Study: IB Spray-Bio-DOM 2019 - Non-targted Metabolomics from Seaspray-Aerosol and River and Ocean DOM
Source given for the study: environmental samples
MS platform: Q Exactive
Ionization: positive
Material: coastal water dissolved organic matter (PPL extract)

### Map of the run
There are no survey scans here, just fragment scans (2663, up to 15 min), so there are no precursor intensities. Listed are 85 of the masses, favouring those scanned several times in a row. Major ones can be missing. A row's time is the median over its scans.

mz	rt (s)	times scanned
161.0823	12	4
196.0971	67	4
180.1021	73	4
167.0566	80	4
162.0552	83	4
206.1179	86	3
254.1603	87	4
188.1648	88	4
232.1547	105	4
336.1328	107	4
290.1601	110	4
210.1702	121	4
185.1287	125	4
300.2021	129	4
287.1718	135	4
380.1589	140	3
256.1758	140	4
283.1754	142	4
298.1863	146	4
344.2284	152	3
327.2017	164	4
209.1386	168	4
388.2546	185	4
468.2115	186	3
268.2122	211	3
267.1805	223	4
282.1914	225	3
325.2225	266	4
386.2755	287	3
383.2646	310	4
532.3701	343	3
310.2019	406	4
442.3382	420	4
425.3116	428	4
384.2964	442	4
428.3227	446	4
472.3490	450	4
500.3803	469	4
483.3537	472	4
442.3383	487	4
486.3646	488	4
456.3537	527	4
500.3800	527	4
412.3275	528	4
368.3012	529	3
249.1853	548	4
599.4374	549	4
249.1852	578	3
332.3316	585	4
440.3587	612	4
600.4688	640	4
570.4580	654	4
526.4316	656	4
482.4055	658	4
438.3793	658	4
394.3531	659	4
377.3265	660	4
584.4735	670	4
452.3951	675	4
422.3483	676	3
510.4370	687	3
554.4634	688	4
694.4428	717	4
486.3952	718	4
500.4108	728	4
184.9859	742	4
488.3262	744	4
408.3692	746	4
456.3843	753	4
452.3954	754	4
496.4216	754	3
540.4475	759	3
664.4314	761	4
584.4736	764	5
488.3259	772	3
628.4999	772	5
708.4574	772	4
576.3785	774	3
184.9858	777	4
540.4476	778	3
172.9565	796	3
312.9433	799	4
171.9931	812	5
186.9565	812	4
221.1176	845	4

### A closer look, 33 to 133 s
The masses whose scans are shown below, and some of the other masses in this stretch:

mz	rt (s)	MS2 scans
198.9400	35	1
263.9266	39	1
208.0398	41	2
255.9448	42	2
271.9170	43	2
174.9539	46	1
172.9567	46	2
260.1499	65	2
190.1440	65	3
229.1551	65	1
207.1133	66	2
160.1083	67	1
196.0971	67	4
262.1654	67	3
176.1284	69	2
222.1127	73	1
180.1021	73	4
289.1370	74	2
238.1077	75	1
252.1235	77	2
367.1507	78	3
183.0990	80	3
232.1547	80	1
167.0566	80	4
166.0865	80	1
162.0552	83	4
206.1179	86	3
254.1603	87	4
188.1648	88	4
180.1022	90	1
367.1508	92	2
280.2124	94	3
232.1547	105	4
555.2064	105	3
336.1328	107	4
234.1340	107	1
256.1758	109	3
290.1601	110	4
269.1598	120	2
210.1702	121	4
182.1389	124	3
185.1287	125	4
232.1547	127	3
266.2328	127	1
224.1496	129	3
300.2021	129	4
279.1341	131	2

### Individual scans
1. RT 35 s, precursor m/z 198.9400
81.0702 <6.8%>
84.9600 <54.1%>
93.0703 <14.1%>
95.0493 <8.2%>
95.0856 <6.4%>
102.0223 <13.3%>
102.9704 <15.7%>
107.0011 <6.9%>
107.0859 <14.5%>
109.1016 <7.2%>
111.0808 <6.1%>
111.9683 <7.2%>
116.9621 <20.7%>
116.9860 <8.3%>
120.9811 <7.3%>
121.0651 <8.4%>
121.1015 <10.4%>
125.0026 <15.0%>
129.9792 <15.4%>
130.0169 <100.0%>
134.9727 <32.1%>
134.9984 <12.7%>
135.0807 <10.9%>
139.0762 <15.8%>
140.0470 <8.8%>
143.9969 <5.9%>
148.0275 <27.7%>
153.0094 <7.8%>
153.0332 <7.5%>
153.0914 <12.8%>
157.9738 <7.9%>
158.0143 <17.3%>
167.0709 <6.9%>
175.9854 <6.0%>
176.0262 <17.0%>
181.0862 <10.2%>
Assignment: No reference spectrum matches. No formula scored well.

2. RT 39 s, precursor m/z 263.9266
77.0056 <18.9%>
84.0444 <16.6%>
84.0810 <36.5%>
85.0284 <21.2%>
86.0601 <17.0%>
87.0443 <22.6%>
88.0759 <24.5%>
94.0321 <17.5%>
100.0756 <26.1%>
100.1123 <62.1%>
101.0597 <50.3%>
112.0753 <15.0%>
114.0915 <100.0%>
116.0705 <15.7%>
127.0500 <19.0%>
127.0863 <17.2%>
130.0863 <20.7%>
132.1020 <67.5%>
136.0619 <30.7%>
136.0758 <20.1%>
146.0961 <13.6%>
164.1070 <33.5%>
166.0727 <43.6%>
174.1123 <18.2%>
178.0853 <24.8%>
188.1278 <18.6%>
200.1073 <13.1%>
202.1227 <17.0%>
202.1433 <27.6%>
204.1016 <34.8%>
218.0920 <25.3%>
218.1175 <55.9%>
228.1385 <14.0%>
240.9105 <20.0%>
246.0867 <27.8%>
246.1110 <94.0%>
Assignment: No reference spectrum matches. No formula scored well.

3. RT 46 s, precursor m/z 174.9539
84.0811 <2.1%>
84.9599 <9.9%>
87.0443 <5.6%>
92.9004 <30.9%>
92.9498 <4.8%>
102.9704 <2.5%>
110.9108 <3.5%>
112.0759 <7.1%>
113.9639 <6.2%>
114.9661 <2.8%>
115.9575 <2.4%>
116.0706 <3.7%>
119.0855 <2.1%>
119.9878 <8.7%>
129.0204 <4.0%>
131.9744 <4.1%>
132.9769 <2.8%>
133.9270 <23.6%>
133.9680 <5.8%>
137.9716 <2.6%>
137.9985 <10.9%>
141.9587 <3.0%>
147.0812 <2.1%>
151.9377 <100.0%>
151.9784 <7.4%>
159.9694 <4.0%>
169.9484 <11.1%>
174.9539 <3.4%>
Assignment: Likely inorganic or metal-containing ion.

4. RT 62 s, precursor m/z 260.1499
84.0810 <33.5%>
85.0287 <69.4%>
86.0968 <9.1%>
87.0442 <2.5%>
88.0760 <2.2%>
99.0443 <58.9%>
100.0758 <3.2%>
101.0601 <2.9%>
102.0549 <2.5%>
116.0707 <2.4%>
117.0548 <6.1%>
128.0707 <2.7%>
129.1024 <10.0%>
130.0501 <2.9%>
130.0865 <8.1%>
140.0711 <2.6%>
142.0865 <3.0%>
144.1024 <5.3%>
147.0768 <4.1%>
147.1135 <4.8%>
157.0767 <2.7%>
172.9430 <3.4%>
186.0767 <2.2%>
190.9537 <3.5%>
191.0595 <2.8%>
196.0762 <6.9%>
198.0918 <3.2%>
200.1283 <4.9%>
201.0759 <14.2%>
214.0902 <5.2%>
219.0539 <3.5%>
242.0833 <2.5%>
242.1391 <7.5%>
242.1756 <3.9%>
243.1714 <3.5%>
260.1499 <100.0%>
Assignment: CAR 5:1;O, C12H21NO5, [M+H]+; acylcarnitine by its class-specific fragments.

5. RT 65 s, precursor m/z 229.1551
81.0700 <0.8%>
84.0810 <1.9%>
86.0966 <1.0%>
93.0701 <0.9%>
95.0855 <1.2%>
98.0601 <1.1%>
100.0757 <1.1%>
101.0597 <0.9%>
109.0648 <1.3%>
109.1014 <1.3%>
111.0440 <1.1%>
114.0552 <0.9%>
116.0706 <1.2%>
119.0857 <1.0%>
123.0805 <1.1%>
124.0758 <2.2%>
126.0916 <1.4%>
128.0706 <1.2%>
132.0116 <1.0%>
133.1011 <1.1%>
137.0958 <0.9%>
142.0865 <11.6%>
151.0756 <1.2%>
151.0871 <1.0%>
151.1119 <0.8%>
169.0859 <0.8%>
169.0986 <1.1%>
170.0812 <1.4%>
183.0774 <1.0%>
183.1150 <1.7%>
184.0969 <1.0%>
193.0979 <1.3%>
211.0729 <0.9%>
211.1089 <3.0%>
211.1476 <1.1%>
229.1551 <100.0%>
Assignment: C11H21N2O3+; most likely C11H20N2O3 as [M+H]+. No structure assigned.

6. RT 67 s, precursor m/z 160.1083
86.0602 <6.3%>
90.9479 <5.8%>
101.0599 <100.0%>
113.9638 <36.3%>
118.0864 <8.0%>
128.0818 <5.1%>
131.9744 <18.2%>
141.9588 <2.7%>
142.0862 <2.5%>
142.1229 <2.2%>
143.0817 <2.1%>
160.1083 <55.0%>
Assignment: C6H14N3O2+; most likely C6H13N3O2 as [M+H]+. No structure assigned. Class: Carboxylic acids and derivatives.
Chance of each structure for C6H13N3O2 [M+H]+: Guanidinobutyric acid methyl ester, COC(=O)CCCNC(=N)N: 37%; delta-guanidinovaleric acid, N=C(N)NCCCCC(=O)O: 7%; something else: 56%

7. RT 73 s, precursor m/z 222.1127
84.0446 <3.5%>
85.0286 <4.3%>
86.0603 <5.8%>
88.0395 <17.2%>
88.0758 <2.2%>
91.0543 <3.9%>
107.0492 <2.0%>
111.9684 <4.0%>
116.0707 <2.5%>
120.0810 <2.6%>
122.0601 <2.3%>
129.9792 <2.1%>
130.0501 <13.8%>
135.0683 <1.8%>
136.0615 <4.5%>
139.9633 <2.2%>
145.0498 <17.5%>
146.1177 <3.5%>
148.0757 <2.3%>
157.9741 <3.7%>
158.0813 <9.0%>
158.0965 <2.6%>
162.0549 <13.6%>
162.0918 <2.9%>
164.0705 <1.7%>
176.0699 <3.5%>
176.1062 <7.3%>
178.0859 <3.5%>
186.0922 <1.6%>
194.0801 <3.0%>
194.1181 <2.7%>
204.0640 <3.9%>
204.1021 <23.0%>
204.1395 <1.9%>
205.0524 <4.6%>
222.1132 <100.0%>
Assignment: Ion formula C12H16NO3+; adduct and structure open.

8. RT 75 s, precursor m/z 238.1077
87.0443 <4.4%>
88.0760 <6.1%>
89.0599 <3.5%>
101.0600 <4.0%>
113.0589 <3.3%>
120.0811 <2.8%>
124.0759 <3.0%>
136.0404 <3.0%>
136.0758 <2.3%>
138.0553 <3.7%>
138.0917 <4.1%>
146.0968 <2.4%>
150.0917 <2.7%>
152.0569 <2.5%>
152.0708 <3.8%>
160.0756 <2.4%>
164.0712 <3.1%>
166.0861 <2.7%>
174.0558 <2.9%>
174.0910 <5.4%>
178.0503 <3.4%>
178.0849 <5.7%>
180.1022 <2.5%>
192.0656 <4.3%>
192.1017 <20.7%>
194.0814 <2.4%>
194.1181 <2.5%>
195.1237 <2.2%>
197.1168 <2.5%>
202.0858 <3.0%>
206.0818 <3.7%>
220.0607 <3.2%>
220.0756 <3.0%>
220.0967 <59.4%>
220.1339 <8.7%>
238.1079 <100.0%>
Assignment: Ion formula C12H16NO4+; adduct and structure open.

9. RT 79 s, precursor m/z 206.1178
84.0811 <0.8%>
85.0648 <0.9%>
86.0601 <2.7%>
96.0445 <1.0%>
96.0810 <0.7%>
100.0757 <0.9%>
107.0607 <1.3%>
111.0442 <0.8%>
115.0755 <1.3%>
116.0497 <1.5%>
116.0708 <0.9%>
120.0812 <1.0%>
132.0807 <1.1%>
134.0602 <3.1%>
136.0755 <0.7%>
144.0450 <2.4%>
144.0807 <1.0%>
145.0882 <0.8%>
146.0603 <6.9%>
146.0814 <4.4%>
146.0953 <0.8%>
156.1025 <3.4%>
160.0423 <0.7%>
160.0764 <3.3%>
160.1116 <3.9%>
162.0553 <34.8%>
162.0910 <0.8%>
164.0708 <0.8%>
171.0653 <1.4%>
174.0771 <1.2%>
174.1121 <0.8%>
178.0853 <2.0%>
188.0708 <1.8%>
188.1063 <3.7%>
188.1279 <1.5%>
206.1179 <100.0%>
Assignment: Ion formula C12H16NO2+; adduct and structure open.

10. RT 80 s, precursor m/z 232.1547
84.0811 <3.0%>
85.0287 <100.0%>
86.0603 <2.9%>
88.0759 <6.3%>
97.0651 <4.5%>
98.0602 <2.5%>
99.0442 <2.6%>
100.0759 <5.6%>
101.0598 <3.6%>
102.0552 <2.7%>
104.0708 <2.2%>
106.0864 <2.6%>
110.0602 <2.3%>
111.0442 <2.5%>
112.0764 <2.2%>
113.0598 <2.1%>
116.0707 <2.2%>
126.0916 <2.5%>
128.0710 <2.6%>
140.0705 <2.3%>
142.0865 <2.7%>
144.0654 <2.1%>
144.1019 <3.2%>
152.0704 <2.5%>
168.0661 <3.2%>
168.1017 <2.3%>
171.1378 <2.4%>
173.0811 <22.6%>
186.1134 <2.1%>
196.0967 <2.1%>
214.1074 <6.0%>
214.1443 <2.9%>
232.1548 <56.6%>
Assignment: acylcarnitine; CAR 4:0; C11H21NO4; [M+H]+.

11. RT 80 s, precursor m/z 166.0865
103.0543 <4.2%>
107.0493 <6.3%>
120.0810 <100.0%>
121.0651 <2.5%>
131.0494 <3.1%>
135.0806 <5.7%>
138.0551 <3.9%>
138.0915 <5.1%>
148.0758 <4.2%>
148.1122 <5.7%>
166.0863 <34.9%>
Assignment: Ion formula C9H12NO2+; adduct and structure open.

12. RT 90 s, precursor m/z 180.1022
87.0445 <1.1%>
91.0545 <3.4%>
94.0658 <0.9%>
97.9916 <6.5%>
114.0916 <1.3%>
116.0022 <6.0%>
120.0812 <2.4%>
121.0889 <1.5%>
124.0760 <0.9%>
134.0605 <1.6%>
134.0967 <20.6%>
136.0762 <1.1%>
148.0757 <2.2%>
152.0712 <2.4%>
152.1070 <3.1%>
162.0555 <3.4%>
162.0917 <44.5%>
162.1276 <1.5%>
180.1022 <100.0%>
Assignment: C10H14NO2+; most likely C10H13NO2 as [M+H]+. No structure assigned.
Chance of each structure for C10H13NO2 [M+H]+: fusaric acid, CCCCc1ccc(C(=O)O)nc1: 20%; 3-(5-ethyl-2-pyridinyl)propanoic acid, CCc1ccc(CCC(=O)O)nc1: 4%; something else: 76%

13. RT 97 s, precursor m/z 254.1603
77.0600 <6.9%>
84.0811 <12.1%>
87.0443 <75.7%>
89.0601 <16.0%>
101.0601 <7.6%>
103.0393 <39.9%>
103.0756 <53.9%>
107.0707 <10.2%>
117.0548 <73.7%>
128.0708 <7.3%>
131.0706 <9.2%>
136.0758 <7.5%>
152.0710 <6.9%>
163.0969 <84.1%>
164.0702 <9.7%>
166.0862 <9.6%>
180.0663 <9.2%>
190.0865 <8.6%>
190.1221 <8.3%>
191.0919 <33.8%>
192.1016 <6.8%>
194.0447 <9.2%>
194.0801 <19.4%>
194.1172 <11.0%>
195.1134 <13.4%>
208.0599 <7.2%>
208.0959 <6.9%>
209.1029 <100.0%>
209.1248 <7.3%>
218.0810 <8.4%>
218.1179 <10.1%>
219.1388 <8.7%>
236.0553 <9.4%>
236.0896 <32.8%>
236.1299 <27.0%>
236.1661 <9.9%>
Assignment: C10H24NO6+; most likely C10H20O6 as [M+NH4]+. No structure assigned.

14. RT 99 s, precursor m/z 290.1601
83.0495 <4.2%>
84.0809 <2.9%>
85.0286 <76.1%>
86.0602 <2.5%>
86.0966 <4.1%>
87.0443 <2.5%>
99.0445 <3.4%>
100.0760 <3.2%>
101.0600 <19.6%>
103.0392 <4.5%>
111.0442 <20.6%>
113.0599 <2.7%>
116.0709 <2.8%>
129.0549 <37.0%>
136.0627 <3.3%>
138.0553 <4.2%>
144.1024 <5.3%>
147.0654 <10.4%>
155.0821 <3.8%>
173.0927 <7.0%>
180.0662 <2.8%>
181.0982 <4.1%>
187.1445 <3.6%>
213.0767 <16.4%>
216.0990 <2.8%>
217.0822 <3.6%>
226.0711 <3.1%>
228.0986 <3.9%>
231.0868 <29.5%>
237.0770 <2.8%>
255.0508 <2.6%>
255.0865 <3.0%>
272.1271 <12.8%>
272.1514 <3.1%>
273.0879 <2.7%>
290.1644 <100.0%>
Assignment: [M+H]+ of CAR 6:1;O2, C13H23NO6 (rule-based lipid annotation).

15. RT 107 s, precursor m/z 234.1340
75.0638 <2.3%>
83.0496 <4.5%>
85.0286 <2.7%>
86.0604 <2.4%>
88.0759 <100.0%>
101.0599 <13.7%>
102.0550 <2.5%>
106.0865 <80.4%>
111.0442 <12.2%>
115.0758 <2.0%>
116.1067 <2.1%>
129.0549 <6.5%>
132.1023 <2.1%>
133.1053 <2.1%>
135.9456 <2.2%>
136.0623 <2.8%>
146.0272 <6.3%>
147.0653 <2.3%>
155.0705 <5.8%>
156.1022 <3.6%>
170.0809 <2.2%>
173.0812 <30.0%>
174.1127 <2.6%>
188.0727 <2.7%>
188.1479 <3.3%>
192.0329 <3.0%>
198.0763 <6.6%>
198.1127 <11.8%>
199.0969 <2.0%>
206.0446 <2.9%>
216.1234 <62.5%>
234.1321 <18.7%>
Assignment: C10H20NO5+; most likely C10H19NO5 as [M+H]+. No structure assigned.
Chance of each structure for C10H19NO5 [M+H]+: O=C(O)CCCCC(=O)OCCNCCO (in silico): 8%; 6-[bis(2-hydroxyethyl)amino]-6-oxohexanoic acid, O=C(O)CCCCC(=O)N(CCO)CCO (in silico): 4%; something else: 88%

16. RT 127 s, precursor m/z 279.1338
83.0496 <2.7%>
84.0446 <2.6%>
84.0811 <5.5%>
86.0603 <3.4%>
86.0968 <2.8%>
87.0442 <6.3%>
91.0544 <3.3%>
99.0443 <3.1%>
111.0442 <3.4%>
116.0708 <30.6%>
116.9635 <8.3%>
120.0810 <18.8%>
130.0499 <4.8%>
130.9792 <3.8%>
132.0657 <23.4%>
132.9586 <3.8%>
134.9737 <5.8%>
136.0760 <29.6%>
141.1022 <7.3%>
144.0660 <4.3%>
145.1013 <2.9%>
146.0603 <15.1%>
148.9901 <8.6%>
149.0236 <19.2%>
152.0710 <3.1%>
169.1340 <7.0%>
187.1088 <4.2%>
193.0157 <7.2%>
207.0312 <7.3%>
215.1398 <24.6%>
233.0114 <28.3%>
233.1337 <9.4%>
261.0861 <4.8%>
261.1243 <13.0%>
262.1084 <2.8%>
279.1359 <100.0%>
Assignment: C14H19N2O4+; most likely C14H18N2O4 as [M+H]+. No structure assigned. Class: Carboxylic acids and derivatives. This scan alone may not settle the call.
Chance of each structure for C14H18N2O4 [M+H]+: tyrosyl-proline, NC(Cc1ccc(O)cc1)C(=O)N1CCCC1C(=O)O: 22%; something else: 78%

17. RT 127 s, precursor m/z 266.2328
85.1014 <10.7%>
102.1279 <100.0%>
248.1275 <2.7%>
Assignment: Ion formula probably C13H32NO4+.

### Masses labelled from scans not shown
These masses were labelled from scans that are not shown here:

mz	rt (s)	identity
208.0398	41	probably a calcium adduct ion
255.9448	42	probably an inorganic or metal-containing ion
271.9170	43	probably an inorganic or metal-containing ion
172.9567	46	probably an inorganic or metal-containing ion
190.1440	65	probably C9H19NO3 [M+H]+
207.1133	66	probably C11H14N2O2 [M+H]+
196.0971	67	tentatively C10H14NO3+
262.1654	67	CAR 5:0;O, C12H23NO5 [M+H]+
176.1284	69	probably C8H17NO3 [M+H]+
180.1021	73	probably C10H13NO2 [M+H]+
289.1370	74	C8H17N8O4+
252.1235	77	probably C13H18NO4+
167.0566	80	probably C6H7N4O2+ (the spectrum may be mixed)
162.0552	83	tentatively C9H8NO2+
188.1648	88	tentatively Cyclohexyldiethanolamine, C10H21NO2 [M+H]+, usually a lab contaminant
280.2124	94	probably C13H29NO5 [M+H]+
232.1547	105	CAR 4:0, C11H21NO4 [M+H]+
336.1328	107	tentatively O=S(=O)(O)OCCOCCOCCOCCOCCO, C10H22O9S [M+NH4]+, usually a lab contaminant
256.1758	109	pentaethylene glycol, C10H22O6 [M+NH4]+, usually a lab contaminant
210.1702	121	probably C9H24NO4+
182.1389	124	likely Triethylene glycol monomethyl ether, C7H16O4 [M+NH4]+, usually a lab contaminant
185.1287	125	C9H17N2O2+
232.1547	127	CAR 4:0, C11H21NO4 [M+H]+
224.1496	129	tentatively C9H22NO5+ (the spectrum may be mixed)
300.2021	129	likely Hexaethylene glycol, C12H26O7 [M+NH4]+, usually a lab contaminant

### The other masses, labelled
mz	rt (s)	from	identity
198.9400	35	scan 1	unlabelled
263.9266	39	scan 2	unlabelled
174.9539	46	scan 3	probably an inorganic or metal-containing ion
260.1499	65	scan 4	CAR 5:1;O, C12H21NO5 [M+H]+
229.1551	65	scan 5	probably C11H20N2O3 [M+H]+
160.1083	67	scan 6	probably C6H13N3O2 [M+H]+
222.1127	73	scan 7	C12H16NO3+
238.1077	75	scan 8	C12H16NO4+
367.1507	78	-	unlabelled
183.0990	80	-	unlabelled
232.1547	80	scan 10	CAR 4:0, C11H21NO4 [M+H]+
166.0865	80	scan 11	C9H12NO2+
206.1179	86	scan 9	C12H16NO2+
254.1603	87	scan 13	probably C10H20O6 [M+NH4]+
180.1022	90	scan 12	probably C10H13NO2 [M+H]+
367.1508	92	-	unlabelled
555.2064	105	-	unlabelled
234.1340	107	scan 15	probably C10H19NO5 [M+H]+
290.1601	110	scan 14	CAR 6:1;O2, C13H23NO6 [M+H]+
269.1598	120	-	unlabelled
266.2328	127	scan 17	tentatively C13H32NO4+
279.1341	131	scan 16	probably C14H18N2O4 [M+H]+